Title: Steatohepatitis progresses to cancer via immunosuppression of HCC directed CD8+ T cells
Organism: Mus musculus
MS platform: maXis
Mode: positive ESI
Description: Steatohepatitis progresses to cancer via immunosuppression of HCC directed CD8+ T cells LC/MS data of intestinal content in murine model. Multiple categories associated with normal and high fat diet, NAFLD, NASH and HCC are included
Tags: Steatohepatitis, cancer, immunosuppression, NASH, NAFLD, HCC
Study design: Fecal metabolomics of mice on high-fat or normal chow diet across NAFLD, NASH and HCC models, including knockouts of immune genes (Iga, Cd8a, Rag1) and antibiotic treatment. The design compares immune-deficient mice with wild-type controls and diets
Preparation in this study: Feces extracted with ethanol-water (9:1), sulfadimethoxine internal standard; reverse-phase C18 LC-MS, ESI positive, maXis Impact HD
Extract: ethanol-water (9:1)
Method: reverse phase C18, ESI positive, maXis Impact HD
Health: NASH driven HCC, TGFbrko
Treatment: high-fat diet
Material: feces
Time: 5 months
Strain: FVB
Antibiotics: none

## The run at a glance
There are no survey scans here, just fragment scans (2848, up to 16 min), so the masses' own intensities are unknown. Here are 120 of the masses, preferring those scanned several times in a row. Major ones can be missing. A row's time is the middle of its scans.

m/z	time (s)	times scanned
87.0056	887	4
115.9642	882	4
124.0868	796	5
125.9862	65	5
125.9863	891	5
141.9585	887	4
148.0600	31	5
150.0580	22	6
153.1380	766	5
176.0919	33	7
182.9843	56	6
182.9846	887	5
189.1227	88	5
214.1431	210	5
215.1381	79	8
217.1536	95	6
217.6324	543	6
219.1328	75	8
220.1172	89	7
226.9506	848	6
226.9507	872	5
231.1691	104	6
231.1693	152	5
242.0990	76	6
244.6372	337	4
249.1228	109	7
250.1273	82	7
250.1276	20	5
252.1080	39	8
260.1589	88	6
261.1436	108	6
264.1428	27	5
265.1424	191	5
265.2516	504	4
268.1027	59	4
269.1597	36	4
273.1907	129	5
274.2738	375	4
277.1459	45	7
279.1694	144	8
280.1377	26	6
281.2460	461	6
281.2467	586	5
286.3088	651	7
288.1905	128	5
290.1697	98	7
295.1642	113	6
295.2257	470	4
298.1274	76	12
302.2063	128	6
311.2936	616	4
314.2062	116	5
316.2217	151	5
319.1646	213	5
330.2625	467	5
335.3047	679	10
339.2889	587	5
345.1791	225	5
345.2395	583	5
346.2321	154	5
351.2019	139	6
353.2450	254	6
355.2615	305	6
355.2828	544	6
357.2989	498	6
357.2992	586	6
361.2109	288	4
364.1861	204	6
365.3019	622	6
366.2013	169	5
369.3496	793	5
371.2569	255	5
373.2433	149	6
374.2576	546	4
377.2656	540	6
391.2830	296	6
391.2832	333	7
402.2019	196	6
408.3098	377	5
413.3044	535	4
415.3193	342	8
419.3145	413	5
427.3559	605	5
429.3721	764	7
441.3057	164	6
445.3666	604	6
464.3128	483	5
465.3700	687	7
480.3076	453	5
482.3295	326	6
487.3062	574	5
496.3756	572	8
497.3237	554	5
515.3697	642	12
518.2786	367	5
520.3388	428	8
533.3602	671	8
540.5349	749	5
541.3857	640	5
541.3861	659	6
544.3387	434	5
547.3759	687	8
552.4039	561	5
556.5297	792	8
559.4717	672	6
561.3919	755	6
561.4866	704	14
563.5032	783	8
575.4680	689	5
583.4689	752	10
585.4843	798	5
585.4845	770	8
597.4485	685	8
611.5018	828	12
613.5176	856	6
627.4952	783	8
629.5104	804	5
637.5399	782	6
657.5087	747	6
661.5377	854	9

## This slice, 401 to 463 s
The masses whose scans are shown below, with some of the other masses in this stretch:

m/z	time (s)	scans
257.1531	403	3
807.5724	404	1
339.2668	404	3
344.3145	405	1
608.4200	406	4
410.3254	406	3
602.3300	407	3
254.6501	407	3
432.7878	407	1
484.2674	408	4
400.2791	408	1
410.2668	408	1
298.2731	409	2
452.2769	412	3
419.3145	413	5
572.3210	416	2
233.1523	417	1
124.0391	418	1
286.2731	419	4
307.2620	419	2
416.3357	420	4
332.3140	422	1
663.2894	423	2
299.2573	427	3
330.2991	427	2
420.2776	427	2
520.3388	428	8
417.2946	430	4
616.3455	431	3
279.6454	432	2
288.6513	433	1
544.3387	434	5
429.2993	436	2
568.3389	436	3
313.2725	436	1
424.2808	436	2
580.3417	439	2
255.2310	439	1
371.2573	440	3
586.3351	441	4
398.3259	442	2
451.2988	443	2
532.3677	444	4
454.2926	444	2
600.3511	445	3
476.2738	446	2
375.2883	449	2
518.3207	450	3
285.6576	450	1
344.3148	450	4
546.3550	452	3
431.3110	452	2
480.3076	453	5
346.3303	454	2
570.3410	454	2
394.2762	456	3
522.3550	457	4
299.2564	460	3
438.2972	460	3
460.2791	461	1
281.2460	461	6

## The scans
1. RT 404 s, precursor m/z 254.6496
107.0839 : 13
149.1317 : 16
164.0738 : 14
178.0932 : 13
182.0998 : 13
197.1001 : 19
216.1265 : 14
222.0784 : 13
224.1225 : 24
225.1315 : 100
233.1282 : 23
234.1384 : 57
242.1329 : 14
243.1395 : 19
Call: No confident formula. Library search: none.

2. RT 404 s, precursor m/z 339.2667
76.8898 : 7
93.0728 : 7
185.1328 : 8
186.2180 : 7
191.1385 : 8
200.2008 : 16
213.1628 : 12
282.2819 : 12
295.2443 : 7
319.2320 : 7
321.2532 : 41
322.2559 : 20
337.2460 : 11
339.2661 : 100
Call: Best ion formula, uncertain: C24H35O+. A better scan would help confirm this.

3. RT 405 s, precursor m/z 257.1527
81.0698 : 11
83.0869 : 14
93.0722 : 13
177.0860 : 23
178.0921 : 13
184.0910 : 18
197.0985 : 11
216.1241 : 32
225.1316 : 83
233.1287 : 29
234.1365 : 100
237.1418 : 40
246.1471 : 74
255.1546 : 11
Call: Low-mass fragments fit 81.0698 C6H9+. No confident formula. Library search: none.

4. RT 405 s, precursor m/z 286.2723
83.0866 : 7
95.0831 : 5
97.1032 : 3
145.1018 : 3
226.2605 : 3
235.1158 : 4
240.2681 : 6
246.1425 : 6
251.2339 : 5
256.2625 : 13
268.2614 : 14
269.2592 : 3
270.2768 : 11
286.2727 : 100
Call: Composition C17H36NO2+; not identified further.

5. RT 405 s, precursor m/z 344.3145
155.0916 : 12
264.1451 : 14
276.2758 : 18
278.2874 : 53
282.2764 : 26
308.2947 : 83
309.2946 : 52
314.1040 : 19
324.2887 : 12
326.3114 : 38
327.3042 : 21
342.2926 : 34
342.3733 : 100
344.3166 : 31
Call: Best ion formula, uncertain: C20H42NO3+. Much of the strong signal is not assigned to this ion.

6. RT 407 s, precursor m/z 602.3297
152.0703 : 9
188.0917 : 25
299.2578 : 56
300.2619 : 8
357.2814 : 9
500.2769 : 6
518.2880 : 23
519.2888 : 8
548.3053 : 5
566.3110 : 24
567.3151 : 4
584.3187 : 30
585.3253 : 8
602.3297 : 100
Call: Neutral losses: H2O to 584.3187, 2 H2O to 566.3110. No confident formula. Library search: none.

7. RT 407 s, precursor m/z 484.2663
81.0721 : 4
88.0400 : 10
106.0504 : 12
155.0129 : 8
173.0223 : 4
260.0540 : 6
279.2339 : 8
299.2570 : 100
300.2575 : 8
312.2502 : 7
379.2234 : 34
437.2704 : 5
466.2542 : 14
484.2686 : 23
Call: A weak lead: LPS 15:0, C21H42NO9P, [M+H]+. Confidence 0.52.
Peaks:
88.0400 C3H6NO2+
106.0504 C3H8NO3+
299.2570 C18H35O3+
379.2234 C18H36O6P+
466.2542 C21H41NO8P+ (loss of H2O)
484.2686 C21H43NO9P+ (precursor)

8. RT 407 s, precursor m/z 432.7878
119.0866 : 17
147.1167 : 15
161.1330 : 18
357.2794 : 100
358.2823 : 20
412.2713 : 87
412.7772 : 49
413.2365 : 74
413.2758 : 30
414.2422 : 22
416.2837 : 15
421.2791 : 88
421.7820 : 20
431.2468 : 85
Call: Low-mass fragments fit 161.1330 C12H17+, 147.1167 C11H15+, 119.0866 C9H11+. No confident formula. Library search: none.

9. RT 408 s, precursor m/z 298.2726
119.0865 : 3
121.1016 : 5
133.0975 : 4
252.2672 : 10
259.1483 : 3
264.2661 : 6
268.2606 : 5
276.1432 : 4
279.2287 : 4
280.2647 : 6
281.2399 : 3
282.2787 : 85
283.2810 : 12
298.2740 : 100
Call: Ion C18H36NO2+, likely [M+H]+ of C18H35NO2; structure open.

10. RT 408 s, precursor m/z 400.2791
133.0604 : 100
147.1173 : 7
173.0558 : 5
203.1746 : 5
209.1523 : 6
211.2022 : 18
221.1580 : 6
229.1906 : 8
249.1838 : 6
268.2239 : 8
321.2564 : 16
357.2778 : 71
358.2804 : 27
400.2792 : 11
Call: Ion C20H38N3O5+, likely [M+H]+ of C20H37N3O5; structure open. Confidence 0.85.
Peaks:
133.0604 C4H9N2O3+
147.1173 C11H15+
173.0558 C6H9N2O4+
203.1746 C10H23N2O2+
209.1523 C13H21O2+
229.1906 C12H25N2O2+
249.1838 C16H25O2+
400.2792 C20H38N3O5+ (precursor)
Chance of each structure for C20H37N3O5 [M+H]+:
0.51 CCCCCCCCCCCCCC(=O)NCC(=O)NC(CC(N)=O)C(=O)O
0.49 none of these

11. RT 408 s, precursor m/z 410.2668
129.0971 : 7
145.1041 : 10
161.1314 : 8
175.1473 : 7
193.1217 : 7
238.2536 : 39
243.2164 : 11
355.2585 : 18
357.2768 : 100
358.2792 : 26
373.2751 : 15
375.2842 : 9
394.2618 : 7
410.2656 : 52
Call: Composition C19H41NO6P+; not identified further. A better scan would help confirm this.

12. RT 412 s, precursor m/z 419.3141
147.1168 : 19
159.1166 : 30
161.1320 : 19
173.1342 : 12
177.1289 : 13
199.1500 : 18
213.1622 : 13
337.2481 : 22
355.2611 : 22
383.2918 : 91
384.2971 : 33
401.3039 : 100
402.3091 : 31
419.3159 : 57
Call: Ion C26H43O4+, likely [M+H]+ of C26H42O4; structure open. Confidence 0.90. Class: Steroids and steroid derivatives.
Peaks:
147.1168 C11H15+
159.1166 C12H15+
161.1320 C12H17+
213.1622 C16H21+
355.2611 C24H35O2+
383.2918 C26H39O2+ (loss of 2 H2O)
401.3039 C26H41O3+ (loss of H2O)
419.3159 C26H43O4+ (precursor)

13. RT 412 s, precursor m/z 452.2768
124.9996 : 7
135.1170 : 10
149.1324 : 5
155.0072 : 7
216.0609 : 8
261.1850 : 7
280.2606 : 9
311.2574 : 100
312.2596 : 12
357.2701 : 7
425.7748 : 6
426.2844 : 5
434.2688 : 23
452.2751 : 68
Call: Composition C21H43NO7P+; not identified further. Confidence 0.94. Class: Glycerophospholipids.
Peaks:
124.9996 C2H6O4P+
135.1170 C10H15+
149.1324 C11H17+
311.2574 C19H35O3+
434.2688 C21H41NO6P+ (loss of H2O)
452.2751 C21H43NO7P+ (precursor)

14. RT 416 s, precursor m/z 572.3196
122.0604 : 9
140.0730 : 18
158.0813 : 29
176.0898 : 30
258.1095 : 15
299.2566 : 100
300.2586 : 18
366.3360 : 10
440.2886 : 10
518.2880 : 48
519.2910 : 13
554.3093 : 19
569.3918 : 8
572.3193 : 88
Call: Neutral losses: H2O to 554.3093, 3 H2O to 518.2880. No confident formula. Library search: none.

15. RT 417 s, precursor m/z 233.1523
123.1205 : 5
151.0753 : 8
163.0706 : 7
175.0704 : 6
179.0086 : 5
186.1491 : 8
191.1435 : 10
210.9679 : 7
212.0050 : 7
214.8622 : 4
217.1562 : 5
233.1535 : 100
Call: Best ion formula, uncertain: C15H21O2+.

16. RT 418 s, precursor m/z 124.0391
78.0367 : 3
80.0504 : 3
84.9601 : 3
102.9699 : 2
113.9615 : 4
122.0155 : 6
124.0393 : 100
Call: Composition C6H6NO2+; not identified further.

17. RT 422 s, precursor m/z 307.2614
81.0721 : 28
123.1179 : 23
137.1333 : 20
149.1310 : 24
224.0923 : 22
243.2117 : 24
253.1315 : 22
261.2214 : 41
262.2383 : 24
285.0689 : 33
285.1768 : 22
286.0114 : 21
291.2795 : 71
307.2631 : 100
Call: Best ion formula, uncertain: C20H35O2+. Much of the strong signal is not assigned to this ion.

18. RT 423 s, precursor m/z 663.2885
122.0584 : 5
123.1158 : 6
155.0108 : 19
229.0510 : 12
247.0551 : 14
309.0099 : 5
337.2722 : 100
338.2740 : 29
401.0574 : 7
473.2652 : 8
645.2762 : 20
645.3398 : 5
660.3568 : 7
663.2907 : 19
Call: Neutral losses: H2O to 645.2762. Formula candidates: C34H42F3N2O8+, score 0.74; C34H44N2NaO10+, score 0.23. Top candidate: [M+H]+ of C34H41F3N2O8. Assuming C34H42F3N2O8+: assigned product ions: 645.2762 C34H40F3N2O7+, 123.1158 C9H15+. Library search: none.

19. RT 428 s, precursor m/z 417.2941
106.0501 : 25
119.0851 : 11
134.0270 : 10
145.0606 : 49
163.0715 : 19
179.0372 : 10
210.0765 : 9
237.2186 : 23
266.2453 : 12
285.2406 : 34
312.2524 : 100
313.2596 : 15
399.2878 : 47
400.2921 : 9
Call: Ion C21H41N2O6+, likely [M+H]+ of C21H40N2O6; structure open. Confidence 0.94. Class: Carboxylic acids and derivatives.
Peaks:
106.0501 C3H8NO3+
119.0851 C9H11+
145.0606 C5H9N2O3+
163.0715 C5H11N2O4+
210.0765 C10H12NO4+
266.2453 C17H32NO+
285.2406 C17H33O3+
312.2524 C18H34NO3+
399.2878 C21H39N2O5+ (loss of H2O)
Chance of each structure for C21H40N2O6 [M+H]+:
0.20 CCCCCCCCCCCCCC(O)CC(=O)NCC(=O)NC(CO)C(=O)O (in silico)
0.04 CC(C)CCCCCCCCCCC(O)CC(=O)NCC(=O)NC(CO)C(=O)O (in silico)
0.76 none of these

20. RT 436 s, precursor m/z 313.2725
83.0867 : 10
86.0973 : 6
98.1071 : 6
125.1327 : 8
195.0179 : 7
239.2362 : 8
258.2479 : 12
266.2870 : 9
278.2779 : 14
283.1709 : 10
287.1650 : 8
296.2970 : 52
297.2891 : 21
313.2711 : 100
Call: Low-mass fragments fit 125.1327 C9H17+, 86.0973 C5H12N+, 83.0867 C6H11+. No confident formula. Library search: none.

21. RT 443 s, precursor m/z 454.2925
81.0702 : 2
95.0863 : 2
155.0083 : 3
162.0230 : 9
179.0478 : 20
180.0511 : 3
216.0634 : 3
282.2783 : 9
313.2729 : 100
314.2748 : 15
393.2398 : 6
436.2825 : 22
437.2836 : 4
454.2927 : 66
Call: LPE 16:0, C21H44NO7P, [M+H]+; lysophosphatidylethanolamine by its class-specific fragments. Branching and the place of the chain on the backbone are not determined.
Peaks:
282.2783 C18H36NO+
313.2729 C19H37O3+
393.2398 C19H38O6P+ (loss of C2H7NO)
436.2825 C21H43NO6P+ (loss of H2O)
454.2927 C21H45NO7P+ (precursor)

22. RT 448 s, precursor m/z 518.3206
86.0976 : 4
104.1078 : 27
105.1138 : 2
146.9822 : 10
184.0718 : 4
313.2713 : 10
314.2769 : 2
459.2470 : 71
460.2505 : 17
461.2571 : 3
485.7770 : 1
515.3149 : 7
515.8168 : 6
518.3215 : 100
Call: [M+Na]+ of C24H50NO7P. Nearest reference: LPC 16:0; the fit is partial. Class: lysophosphatidylcholine.
Peaks:
86.0976 C5H12N+
104.1078 C5H14NO+
146.9822 C2H5NaO4P+
313.2713 C19H37O3+
459.2470 C21H41NaO7P+ (loss of C3H9N)
518.3215 C24H50NNaO7P+ (precursor)

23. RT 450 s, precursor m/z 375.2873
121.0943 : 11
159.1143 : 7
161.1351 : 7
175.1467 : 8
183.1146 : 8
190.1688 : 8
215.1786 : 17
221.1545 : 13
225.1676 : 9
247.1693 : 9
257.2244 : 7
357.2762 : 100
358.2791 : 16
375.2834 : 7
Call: Composition C24H39O3+; not identified further. Confidence 0.97. Class: Steroids and steroid derivatives.
Peaks:
175.1467 C13H19+
215.1786 C16H23+
221.1545 C14H21O2+
247.1693 C16H23O2+
257.2244 C19H29+
357.2762 C24H37O2+ (loss of H2O)

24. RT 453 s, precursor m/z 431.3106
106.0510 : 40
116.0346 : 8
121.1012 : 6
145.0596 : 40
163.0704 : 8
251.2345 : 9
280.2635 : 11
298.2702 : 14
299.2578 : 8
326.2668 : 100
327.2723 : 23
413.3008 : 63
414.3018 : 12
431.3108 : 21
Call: Ion C22H43N2O6+, likely [M+H]+ of C22H42N2O6; structure open. Confidence 0.97. Class: Carboxylic acids and derivatives.
Peaks:
106.0510 C3H8NO3+
116.0346 C4H6NO3+
121.1012 C9H13+
145.0596 C5H9N2O3+
163.0704 C5H11N2O4+
280.2635 C18H34NO+
299.2578 C18H35O3+
326.2668 C19H36NO3+
413.3008 C22H41N2O5+ (loss of H2O)
431.3108 C22H43N2O6+ (precursor)
Chance of each structure for C22H42N2O6 [M+H]+:
0.46 N-3-hydroxy-13-methyl-hexadecanoyl glycyl-serine, CC(C)CCCCCCCCCCCC(O)CC(=O)NCC(=O)NC(CO)C(=O)O
0.04 CCCCCCCCCCCCCCC(O)CC(=O)NCC(=O)NC(CO)C(=O)O (in silico)
0.50 none of these

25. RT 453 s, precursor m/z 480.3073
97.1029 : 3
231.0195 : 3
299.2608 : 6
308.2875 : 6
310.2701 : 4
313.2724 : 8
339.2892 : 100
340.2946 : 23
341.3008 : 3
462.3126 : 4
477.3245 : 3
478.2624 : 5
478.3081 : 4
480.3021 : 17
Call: Fragments are those of a lysophosphatidylethanolamine. Mass fits LPE 18:1, C23H46NO7P, as [M+H]+.
Peaks:
313.2724 C19H37O3+
339.2892 C21H39O3+
480.3021 C23H47NO7P+ (precursor)

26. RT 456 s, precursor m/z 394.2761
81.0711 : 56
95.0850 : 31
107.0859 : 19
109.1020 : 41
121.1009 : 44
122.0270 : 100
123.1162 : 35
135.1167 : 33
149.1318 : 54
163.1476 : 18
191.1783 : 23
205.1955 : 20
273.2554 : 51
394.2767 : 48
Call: Ion C23H40NO2S+, likely [M+H]+ of C23H39NO2S; structure open. Confidence 0.99. Class: Prenol lipids.
Peaks:
95.0850 C7H11+
107.0859 C8H11+
109.1020 C8H13+
121.1009 C9H13+
122.0270 C3H8NO2S+
123.1162 C9H15+
135.1167 C10H15+
149.1318 C11H17+
163.1476 C12H19+
191.1783 C14H23+
205.1955 C15H25+
273.2554 C20H33+
394.2767 C23H40NO2S+ (precursor)
Chance of each structure for C23H39NO2S [M+H]+:
0.46 S-geranylgeranyl-cysteine, CC(C)=CCCC(C)=CCCC(C)=CCCC(C)=CCSCC(N)C(=O)O
0.05 CC(C)=CCCC(C)=CCCC(C)=CCCC(C)=CCNC(CS)C(=O)O
0.05 CC(C)=CCCC(C)=CCC(C=C(C)CCC=C(C)C)SCC(N)C(=O)O
0.03 CC(C)=CCCC(C)=CCCC(C)=CCCC(C)=CCOC(=O)C(N)CS
0.41 none of these

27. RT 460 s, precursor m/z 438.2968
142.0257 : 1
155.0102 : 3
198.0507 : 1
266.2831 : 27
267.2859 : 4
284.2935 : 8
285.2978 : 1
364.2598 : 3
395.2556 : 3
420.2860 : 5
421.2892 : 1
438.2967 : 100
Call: Level 3: C21H44NO6P | [M+H]+ | LPE O-16:1 or isomer. Class: ether lysophosphatidylethanolamine.
Peaks:
142.0257 C2H9NO4P+
155.0102 C3H8O5P+
198.0507 C5H13NO5P+
266.2831 C18H36N+
284.2935 C18H38NO+
364.2598 C18H39NO4P+ (loss of C3H6O2)
420.2860 C21H43NO5P+ (loss of H2O)
438.2967 C21H45NO6P+ (precursor)

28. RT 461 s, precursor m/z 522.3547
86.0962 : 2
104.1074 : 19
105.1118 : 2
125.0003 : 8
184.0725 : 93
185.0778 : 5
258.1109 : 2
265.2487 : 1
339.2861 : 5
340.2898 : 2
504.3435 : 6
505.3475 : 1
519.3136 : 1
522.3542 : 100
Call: LPC 18:1, C26H52NO7P, [M+H]+; lysophosphatidylcholine by its class-specific fragments. The chain is known only by its carbons and double bonds.
Peaks:
104.1074 C5H14NO+
125.0003 C2H6O4P+
184.0725 C5H15NO4P+
339.2861 C21H39O3+
504.3435 C26H51NO6P+ (loss of H2O)
522.3542 C26H53NO7P+ (precursor)

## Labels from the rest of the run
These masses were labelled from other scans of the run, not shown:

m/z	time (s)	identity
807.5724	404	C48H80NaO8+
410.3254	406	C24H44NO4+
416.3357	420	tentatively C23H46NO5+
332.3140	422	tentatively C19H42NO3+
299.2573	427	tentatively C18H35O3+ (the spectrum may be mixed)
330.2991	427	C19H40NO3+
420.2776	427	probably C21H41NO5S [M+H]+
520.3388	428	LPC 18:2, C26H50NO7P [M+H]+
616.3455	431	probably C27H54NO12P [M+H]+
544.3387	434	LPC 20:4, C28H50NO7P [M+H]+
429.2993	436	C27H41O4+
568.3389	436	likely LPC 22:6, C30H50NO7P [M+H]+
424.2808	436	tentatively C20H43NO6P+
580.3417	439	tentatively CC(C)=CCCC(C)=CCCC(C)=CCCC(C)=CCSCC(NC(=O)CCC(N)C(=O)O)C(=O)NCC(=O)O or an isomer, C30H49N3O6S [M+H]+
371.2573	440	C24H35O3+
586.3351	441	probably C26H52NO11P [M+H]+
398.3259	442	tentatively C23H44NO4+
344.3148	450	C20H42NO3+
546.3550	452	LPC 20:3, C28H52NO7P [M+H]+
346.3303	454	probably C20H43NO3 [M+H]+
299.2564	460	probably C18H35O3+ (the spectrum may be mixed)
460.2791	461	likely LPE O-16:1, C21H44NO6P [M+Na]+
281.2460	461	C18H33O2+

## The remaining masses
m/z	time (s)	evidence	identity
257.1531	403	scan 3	unknown
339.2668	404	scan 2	tentatively C24H35O+
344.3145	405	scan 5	tentatively C20H42NO3+ (the spectrum may be mixed)
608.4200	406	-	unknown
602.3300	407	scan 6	unknown
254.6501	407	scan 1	unknown
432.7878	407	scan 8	unknown
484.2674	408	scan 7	tentatively LPS 15:0, C21H42NO9P [M+H]+
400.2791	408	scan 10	probably C20H37N3O5 [M+H]+
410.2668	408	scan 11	probably C19H41NO6P+
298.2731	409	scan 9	probably C18H35NO2 [M+H]+
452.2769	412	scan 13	C21H43NO7P+
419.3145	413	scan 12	probably C26H42O4 [M+H]+
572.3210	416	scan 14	unknown
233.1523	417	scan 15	tentatively C15H21O2+
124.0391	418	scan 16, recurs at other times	probably C6H6NO2+ (perhaps background, or a peak's tail)
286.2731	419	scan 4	probably C17H36NO2+
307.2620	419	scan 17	tentatively C20H35O2+ (the spectrum may be mixed)
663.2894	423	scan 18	unknown
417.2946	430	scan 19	probably C21H40N2O6 [M+H]+
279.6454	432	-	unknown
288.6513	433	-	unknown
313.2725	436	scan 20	unknown
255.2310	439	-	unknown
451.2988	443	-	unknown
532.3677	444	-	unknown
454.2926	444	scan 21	LPE 16:0, C21H44NO7P [M+H]+
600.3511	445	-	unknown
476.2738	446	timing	probably [M+Na]+ of the molecule that gives 454.2926 (LPE 16:0)
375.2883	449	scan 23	C24H39O3+
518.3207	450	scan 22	tentatively LPC 16:0 or an isomer, C24H50NO7P [M+Na]+
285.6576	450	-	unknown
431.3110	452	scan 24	probably C22H42N2O6 [M+H]+
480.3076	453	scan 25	LPE 18:1, C23H46NO7P [M+H]+
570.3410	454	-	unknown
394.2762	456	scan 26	probably C23H39NO2S [M+H]+
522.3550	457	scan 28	LPC 18:1, C26H52NO7P [M+H]+
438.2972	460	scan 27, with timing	probably [M+H]+ of the molecule that gives 460.2791 (likely LPE O-16:1)

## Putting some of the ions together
- At 444 s, 2 masses probably come from one molecule, LPE 16:0 (C21H44NO7P): 454.2926 [M+H]+ and 476.2738 [M+Na]+.
- At 461 s, 2 masses probably come from one molecule, likely LPE O-16:1 (C21H44NO6P): 460.2791 [M+Na]+ and 438.2972 [M+H]+.